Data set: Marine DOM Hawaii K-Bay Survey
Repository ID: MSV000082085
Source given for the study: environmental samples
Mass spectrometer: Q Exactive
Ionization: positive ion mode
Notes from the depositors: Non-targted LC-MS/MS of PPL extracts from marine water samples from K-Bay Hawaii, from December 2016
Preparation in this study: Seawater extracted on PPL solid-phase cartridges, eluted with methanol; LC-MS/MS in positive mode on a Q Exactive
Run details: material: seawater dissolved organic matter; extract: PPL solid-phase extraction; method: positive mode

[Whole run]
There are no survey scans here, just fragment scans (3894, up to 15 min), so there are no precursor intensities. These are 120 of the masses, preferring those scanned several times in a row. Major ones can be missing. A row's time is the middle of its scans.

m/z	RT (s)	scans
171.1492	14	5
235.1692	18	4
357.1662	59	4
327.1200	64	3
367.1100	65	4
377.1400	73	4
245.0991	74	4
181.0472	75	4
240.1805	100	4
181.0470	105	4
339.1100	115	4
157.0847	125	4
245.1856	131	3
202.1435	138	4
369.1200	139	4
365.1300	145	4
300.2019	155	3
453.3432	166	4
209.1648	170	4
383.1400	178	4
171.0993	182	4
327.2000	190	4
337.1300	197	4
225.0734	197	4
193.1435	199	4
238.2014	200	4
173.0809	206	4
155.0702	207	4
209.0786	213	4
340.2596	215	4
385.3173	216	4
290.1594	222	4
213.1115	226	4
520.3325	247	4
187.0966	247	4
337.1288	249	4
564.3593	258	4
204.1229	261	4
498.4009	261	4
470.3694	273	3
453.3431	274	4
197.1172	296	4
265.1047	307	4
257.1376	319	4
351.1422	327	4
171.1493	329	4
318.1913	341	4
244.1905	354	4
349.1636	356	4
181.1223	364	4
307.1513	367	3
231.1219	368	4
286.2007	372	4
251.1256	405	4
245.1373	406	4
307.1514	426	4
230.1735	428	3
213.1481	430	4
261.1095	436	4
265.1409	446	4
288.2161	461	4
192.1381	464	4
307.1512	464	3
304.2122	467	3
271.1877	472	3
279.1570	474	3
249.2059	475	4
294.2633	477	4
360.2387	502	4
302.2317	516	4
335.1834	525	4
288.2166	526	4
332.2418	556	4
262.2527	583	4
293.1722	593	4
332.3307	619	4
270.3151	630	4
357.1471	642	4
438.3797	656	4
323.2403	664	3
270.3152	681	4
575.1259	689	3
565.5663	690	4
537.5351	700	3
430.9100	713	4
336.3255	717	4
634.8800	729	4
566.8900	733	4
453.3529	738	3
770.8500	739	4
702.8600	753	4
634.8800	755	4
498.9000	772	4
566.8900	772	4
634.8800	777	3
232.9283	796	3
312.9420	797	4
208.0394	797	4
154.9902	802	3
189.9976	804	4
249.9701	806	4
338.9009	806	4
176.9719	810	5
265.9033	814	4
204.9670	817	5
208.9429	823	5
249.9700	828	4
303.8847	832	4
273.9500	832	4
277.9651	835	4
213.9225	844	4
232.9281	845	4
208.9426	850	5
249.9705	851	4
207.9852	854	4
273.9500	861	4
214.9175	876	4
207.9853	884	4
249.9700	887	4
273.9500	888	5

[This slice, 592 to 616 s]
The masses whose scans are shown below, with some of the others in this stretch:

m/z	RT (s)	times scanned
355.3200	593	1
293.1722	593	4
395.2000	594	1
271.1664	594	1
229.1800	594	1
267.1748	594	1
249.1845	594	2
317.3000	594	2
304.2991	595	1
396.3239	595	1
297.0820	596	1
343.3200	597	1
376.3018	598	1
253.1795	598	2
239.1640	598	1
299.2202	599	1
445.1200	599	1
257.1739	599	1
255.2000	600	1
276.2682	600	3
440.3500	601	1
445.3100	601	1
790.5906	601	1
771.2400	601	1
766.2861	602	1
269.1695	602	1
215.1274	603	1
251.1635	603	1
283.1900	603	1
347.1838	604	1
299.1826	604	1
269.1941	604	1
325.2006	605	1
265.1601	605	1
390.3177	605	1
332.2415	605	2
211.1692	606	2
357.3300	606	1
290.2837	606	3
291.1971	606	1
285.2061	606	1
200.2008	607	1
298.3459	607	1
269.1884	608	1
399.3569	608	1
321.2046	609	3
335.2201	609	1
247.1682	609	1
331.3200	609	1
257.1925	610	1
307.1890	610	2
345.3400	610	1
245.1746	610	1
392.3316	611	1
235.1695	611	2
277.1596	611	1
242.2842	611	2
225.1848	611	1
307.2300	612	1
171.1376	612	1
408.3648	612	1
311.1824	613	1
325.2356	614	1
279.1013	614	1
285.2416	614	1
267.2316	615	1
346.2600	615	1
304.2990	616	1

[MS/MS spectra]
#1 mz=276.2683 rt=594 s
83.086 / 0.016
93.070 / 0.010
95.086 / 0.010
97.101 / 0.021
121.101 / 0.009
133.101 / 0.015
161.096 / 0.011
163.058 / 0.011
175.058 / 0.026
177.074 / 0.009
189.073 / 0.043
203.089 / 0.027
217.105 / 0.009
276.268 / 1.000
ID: Ion formula probably C19H34N+.

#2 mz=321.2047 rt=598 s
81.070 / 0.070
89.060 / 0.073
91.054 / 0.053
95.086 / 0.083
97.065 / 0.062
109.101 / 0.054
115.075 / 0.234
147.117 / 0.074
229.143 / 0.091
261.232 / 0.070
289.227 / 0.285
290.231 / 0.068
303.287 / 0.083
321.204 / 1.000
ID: Low-mass fragments fit 147.117 C11H15+, 109.101 C8H13+, 95.086 C7H11+, 91.054 C7H7+, 89.060 C4H9O2+, 81.070 C6H9+. No confident formula. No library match.

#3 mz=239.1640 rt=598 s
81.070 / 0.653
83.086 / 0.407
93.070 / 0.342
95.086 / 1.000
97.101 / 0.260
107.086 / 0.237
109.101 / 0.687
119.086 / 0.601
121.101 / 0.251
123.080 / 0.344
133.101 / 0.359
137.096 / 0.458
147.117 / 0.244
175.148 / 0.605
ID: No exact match. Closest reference: Brassylic acid, O=C(O)CCCCCCCCCCCC(=O)O ([M+H-H2O]+ 227.1642), shifted by +12.0000 (+C). 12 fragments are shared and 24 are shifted. Ion formula C14H23O3+. The link is tentative.
Peaks: 81.070 C6H9+; 83.086 C6H11+; 93.070 C7H9+; 95.086 C7H11+; 97.101 C7H13+; 107.086 C8H11+; 109.101 C8H13+; 119.086 C9H11+; 121.101 C9H13+; 123.080 C8H11O+; 133.101 C10H13+; 137.096 C9H13O+; 147.117 C11H15+; 175.148 C13H19+

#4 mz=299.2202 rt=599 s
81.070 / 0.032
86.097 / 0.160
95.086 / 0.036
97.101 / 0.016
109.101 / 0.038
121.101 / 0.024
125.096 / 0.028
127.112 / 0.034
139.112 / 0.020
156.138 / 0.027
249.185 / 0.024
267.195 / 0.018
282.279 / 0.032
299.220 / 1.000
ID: Low-mass fragments fit 121.101 C9H13+, 109.101 C8H13+, 97.101 C7H13+, 95.086 C7H11+, 86.097 C5H12N+, 81.070 C6H9+. No confident formula. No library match.

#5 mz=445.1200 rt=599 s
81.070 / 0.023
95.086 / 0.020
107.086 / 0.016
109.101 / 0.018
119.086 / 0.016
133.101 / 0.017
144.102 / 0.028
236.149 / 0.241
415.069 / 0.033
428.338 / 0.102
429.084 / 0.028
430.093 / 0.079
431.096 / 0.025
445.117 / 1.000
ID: Low-mass fragments fit 144.102 C7H14NO2+, 133.101 C10H13+, 119.086 C9H11+, 109.101 C8H13+, 107.086 C8H11+, 95.086 C7H11+, 81.070 C6H9+. No confident formula. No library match.

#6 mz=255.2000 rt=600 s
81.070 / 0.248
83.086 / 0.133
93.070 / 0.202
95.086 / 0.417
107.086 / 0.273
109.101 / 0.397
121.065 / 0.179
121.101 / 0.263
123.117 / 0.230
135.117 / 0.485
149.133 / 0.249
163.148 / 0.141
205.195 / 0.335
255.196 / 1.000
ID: No confident formula. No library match.

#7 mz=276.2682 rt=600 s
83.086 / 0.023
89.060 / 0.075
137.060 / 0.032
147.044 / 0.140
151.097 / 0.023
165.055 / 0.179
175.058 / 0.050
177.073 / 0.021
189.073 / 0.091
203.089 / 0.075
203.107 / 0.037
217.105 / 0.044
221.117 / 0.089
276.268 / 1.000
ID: Low-mass fragments fit 83.086 C6H11+. No confident formula. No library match.

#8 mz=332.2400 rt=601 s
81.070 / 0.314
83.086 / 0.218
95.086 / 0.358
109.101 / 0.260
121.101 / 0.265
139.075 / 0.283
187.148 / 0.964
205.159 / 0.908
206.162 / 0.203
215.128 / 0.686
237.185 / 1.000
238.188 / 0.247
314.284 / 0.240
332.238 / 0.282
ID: Low-mass fragments fit 121.101 C9H13+, 109.101 C8H13+, 95.086 C7H11+, 83.086 C6H11+, 81.070 C6H9+. No confident formula. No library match.

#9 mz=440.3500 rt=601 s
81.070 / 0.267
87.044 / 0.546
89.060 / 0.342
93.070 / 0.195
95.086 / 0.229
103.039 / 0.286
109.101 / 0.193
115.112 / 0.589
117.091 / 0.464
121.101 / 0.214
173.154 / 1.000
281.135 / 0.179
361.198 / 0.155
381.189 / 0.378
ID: Low-mass fragments fit 121.101 C9H13+, 109.101 C8H13+, 103.039 C4H7O3+, 95.086 C7H11+, 93.070 C7H9+, 89.060 C4H9O2+, 87.044 C4H7O2+, 81.070 C6H9+. No confident formula. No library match.

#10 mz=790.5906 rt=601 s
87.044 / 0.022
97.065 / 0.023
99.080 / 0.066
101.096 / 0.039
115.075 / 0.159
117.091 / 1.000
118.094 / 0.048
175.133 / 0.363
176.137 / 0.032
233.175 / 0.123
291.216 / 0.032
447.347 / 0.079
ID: [M+NH4]+ of C39H80O14, probably CC(O)COC(C)COC(C)COC(C)COC(C)COC(C)COC(C)COC(C)COC(C)COC(C)COC(C)COC(C)COC(C)CO. Confidence 0.76. Likely class: Organooxygen compounds.
Possible structures for C39H80O14 [M+NH4]+ (probability): CC(O)COC(C)COC(C)COC(C)COC(C)COC(C)COC(C)COC(C)COC(C)COC(C)COC(C)COC(C)COC(C)CO, p=76%; something else, p=24%
Peaks: 99.080 C6H11O+; 115.075 C6H11O2+; 117.091 C6H13O2+; 175.133 C9H19O3+; 233.175 C12H25O4+

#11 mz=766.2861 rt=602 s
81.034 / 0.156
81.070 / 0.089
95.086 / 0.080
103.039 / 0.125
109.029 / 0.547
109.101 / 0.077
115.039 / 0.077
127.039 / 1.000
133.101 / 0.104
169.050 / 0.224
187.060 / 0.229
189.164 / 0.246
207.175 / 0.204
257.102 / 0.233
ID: Low-mass fragments fit 133.101 C10H13+, 115.039 C5H7O3+, 109.101 C8H13+, 103.039 C4H7O3+, 95.086 C7H11+, 81.070 C6H9+, 81.034 C5H5O+. No confident formula. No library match.

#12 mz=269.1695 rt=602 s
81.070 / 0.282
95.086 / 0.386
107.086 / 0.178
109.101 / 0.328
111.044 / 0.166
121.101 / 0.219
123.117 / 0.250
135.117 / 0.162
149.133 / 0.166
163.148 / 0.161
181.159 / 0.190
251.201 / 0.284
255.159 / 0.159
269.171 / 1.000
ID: Low-mass fragments fit 163.148 C12H19+, 149.133 C11H17+, 135.117 C10H15+, 123.117 C9H15+, 121.101 C9H13+, 109.101 C8H13+, 107.086 C8H11+, 95.086 C7H11+, 81.070 C6H9+. No confident formula. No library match.

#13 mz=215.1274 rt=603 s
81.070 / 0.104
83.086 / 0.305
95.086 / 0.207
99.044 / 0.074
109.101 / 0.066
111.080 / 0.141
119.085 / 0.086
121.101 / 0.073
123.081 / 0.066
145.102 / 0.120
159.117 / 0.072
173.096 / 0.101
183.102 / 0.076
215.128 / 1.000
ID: Ion formula probably C11H19O4+. Confidence 0.67.
Peaks: 81.070 C6H9+; 83.086 C6H11+; 95.086 C7H11+; 99.044 C5H7O2+; 109.101 C8H13+; 111.080 C7H11O+; 119.085 C9H11+; 121.101 C9H13+; 123.081 C8H11O+; 183.102 C10H15O3+; 215.128 C11H19O4+ precursor

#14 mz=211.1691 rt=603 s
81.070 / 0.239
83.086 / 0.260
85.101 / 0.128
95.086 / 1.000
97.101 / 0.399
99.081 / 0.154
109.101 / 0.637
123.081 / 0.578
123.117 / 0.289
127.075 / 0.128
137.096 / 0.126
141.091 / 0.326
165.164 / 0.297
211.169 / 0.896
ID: The ion is C13H23O2+. Confidence 1.00.
Peaks: 81.070 C6H9+; 83.086 C6H11+; 85.101 C6H13+; 95.086 C7H11+; 97.101 C7H13+; 99.081 C6H11O+; 109.101 C8H13+; 123.081 C8H11O+; 123.117 C9H15+; 127.075 C7H11O2+; 137.096 C9H13O+; 141.091 C8H13O2+; 165.164 C12H21+; 211.169 C13H23O2+ precursor

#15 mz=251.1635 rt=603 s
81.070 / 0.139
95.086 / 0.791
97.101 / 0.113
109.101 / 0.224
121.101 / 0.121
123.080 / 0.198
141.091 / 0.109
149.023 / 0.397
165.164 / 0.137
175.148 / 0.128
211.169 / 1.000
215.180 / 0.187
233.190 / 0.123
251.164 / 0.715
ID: The ion is C15H23O3+. Confidence 0.97.
Peaks: 81.070 C6H9+; 95.086 C7H11+; 97.101 C7H13+; 109.101 C8H13+; 121.101 C9H13+; 123.080 C8H11O+; 141.091 C8H13O2+; 165.164 C12H21+; 175.148 C13H19+; 251.164 C15H23O3+ precursor

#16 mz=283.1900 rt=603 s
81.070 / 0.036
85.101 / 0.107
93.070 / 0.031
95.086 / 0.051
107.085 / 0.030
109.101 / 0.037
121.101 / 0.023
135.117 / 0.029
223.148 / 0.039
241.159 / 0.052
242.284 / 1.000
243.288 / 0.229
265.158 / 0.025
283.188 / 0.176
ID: Ion formula probably C16H27O4+. The call may need more than this one scan. Much of the strong signal is not assigned to this ion.

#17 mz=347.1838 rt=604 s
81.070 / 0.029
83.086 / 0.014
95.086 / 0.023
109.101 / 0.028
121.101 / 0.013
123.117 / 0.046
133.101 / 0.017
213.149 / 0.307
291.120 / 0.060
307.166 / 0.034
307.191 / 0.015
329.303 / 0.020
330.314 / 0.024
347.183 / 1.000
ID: Ion formula probably C20H27O5+. A better scan would help confirm this. Confidence 0.70.
Peaks: 81.070 C6H9+; 83.086 C6H11+; 95.086 C7H11+; 109.101 C8H13+; 121.101 C9H13+; 123.117 C9H15+; 133.101 C10H13+; 213.149 C12H21O3+; 347.183 C20H27O5+ precursor

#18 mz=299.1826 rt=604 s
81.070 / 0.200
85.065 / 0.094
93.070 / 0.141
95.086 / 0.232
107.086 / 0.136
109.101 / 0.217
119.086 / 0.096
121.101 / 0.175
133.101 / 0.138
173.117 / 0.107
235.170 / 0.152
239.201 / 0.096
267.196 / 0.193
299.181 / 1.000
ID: Low-mass fragments fit 133.101 C10H13+, 121.101 C9H13+, 119.086 C9H11+, 109.101 C8H13+, 107.086 C8H11+, 95.086 C7H11+, 93.070 C7H9+, 85.065 C5H9O+, 81.070 C6H9+. No confident formula. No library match.

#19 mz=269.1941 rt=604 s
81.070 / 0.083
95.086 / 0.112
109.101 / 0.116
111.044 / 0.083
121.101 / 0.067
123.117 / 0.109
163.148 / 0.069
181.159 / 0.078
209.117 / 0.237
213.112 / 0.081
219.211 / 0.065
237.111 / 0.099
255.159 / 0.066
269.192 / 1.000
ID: Low-mass fragments fit 163.148 C12H19+, 123.117 C9H15+, 121.101 C9H13+, 109.101 C8H13+, 95.086 C7H11+, 81.070 C6H9+. No confident formula. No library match.

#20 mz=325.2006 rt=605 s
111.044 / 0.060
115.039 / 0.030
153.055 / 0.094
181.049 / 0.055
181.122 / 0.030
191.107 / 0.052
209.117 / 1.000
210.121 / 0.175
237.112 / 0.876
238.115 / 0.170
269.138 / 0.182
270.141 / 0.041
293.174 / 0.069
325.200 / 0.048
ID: C18H29O5+; most likely C18H28O5 as [M+H]+. No structure assigned. Confidence 0.83.
Peaks: 111.044 C6H7O2+; 153.055 C8H9O3+; 181.049 C9H9O4+; 191.107 C12H15O2+; 209.117 C12H17O3+; 237.112 C13H17O4+; 269.138 C14H21O5+; 293.174 C17H25O4+; 325.200 C18H29O5+ precursor

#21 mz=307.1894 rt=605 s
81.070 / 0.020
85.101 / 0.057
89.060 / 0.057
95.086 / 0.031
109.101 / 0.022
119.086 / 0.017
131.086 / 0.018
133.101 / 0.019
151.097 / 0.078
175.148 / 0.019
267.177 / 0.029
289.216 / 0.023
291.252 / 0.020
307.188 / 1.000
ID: Ion formula probably C16H28NaO4+. This ion alone may not settle the call. Confidence 0.77.
Peaks: 81.070 C6H9+; 85.101 C6H13+; 95.086 C7H11+; 109.101 C8H13+; 119.086 C9H11+; 131.086 C10H11+; 133.101 C10H13+; 151.097 C6H15O4+; 175.148 C13H19+; 307.188 C16H28NaO4+ precursor

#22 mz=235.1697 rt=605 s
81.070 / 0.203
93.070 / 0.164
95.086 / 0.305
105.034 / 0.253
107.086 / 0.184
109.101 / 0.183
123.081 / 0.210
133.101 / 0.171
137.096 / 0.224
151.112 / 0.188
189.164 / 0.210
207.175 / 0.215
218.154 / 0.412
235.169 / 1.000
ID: The ion is C15H23O2+. Confidence 1.00.
Possible structures for C15H22O2 [M+H]+ (probability): Valerenic acid, CC(=CC1CCC(C)C2CCC(C)=C12)C(=O)O, p=16%; 9-phenyl nonanoic acid, O=C(O)CCCCCCCCc1ccccc1, p=5%; something else, p=79%
Peaks: 81.070 C6H9+; 93.070 C7H9+; 95.086 C7H11+; 105.034 C7H5O+; 107.086 C8H11+; 109.101 C8H13+; 123.081 C8H11O+; 133.101 C10H13+; 137.096 C9H13O+; 151.112 C10H15O+; 189.164 C14H21+; 207.175 C14H23O+; 235.169 C15H23O2+ precursor

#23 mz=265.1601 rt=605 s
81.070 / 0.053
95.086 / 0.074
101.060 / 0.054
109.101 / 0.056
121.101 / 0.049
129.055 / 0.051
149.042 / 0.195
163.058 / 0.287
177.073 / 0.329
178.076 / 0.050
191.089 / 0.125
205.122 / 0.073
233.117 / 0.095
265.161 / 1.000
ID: Low-mass fragments fit 121.101 C9H13+, 95.086 C7H11+, 81.070 C6H9+. No confident formula. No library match.

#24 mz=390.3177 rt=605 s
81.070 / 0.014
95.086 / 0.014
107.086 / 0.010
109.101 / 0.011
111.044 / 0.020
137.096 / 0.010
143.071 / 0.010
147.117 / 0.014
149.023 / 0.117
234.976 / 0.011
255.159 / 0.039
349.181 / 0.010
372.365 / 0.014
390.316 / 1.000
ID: Low-mass fragments fit 147.117 C11H15+, 143.071 C7H11O3+, 109.101 C8H13+, 107.086 C8H11+, 95.086 C7H11+, 81.070 C6H9+. No confident formula. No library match.

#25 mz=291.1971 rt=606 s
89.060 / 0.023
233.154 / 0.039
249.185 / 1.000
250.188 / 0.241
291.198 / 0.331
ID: The ion is C18H27O3+. Confidence 0.98.
Peaks: 249.185 C16H25O2+; 291.198 C18H27O3+ precursor

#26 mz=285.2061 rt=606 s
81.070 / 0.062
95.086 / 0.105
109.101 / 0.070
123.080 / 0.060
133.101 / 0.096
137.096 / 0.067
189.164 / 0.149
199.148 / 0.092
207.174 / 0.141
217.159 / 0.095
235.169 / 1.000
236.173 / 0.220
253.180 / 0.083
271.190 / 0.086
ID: C16H29O4+; most likely C16H28O4 as [M+H]+. No structure assigned. Confidence 0.86.
Peaks: 81.070 C6H9+; 95.086 C7H11+; 109.101 C8H13+; 123.080 C8H11O+; 133.101 C10H13+; 137.096 C9H13O+; 189.164 C14H21+; 199.148 C15H19+; 207.174 C14H23O+; 217.159 C15H21O+; 235.169 C15H23O2+; 253.180 C15H25O3+; 271.190 C15H27O4+

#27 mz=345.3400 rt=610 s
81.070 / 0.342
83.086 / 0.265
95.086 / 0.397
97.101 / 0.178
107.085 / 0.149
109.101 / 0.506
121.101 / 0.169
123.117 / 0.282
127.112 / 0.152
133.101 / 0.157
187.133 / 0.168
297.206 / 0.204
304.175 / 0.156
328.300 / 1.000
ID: Low-mass fragments fit 133.101 C10H13+, 123.117 C9H15+, 121.101 C9H13+, 109.101 C8H13+, 107.085 C8H11+, 97.101 C7H13+, 95.086 C7H11+, 83.086 C6H11+, 81.070 C6H9+. No confident formula. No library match.

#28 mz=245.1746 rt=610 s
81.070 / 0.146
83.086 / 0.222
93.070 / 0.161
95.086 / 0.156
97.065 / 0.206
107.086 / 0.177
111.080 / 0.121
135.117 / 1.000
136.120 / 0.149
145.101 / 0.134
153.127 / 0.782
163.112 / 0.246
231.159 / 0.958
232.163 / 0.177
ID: C13H25O4+; most likely C13H24O4 as [M+H]+. No structure assigned. Confidence 0.98.
Possible structures for C13H24O4 [M+H]+ (probability): Dimethyl undecanedioate, COC(=O)CCCCCCCCCC(=O)OC, p=14%; 12-methoxy-12-oxododecanoic acid, COC(=O)CCCCCCCCCCC(=O)O, p=4%; something else, p=82%
Peaks: 81.070 C6H9+; 83.086 C6H11+; 93.070 C7H9+; 95.086 C7H11+; 97.065 C6H9O+; 107.086 C8H11+; 111.080 C7H11O+; 135.117 C10H15+; 145.101 C11H13+; 153.127 C10H17O+; 163.112 C11H15O+; 231.159 C12H23O4+

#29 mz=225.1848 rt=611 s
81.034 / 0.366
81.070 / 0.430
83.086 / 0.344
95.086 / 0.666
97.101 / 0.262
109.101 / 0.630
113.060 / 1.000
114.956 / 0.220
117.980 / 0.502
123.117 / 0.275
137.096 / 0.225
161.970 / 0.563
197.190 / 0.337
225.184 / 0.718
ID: The ion is C14H25O2+. Confidence 1.00.
Peaks: 81.034 C5H5O+; 81.070 C6H9+; 83.086 C6H11+; 95.086 C7H11+; 97.101 C7H13+; 109.101 C8H13+; 113.060 C6H9O2+; 123.117 C9H15+; 137.096 C9H13O+; 197.190 C13H25O+; 225.184 C14H25O2+ precursor

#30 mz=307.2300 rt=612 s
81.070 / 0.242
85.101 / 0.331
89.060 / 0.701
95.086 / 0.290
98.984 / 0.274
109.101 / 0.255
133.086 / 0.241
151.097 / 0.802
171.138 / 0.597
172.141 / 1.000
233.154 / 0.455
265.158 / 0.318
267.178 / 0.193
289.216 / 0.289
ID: Low-mass fragments fit 95.086 C7H11+, 89.060 C4H9O2+, 85.101 C6H13+, 81.070 C6H9+. No confident formula. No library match.

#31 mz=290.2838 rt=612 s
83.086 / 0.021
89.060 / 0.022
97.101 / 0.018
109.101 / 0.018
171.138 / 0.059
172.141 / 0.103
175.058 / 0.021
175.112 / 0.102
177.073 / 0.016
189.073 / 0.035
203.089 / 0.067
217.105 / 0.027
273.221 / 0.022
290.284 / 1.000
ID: Low-mass fragments fit 109.101 C8H13+, 97.101 C7H13+, 89.060 C4H9O2+, 83.086 C6H11+. No confident formula. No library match.

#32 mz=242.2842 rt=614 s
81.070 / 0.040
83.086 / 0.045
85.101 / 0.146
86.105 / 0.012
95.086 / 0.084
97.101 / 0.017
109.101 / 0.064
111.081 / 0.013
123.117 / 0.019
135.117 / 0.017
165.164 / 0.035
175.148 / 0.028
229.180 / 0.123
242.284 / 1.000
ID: The ion is C16H36N+.

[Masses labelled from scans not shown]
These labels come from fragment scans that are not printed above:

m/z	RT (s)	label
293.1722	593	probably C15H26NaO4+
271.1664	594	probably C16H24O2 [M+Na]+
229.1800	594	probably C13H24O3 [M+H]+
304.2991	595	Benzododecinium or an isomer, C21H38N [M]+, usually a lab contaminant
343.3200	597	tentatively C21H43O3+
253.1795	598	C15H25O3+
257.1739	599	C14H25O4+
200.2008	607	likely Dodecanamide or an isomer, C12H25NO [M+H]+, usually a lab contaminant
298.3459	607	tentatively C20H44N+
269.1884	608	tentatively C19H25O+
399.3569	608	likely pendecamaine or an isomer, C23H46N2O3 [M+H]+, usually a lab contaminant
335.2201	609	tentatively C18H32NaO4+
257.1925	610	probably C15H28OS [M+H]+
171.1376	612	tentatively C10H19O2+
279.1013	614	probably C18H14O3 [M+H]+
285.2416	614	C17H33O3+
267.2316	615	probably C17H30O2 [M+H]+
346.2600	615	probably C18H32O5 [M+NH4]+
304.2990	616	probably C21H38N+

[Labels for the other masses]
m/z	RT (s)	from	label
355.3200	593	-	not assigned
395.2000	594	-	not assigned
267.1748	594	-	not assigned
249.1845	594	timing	probably [M+H]+ of the molecule that gives 271.1664 (C16H24O2)
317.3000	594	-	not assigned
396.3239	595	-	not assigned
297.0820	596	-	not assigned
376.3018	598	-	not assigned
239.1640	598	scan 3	C14H23O3+
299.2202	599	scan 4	not assigned
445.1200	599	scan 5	not assigned
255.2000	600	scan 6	not assigned
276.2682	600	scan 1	tentatively C19H34N+
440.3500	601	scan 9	not assigned
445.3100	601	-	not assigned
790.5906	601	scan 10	likely CC(O)COC(C)COC(C)COC(C)COC(C)COC(C)COC(C)COC(C)COC(C)COC(C)COC(C)COC(C)COC(C)CO, C39H80O14 [M+NH4]+, usually a lab contaminant
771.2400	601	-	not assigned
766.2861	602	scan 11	not assigned
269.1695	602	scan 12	not assigned
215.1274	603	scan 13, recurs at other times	tentatively C11H19O4+ (perhaps background, or a peak's tail)
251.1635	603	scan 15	C15H23O3+
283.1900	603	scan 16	tentatively C16H27O4+ (the spectrum may be mixed)
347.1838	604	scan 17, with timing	tentatively C20H27O5+, though it may just be [M+Na]+ of the molecule that gives 325.2006 (C18H28O5)
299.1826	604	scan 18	not assigned
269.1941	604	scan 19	not assigned
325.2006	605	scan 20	probably C18H28O5 [M+H]+
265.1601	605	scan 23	not assigned
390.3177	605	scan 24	not assigned
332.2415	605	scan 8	not assigned
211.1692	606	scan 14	C13H23O2+
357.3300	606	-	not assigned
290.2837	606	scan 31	not assigned
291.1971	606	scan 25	C18H27O3+
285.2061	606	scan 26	probably C16H28O4 [M+H]+
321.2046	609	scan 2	not assigned
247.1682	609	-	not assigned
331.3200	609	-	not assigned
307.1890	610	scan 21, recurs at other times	tentatively C16H28NaO4+ (perhaps background, or a peak's tail)
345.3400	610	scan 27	not assigned
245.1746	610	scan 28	probably C13H24O4 [M+H]+
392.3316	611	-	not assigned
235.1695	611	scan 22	C15H23O2+
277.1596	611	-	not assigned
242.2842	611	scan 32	probably C16H36N+
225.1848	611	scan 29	C14H25O2+
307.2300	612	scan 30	not assigned
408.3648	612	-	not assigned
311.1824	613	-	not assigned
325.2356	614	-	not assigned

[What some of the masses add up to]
- At 594 s, 2 masses probably come from one molecule, C16H24O2: 271.1664 [M+Na]+ and 249.1845 [M+H]+.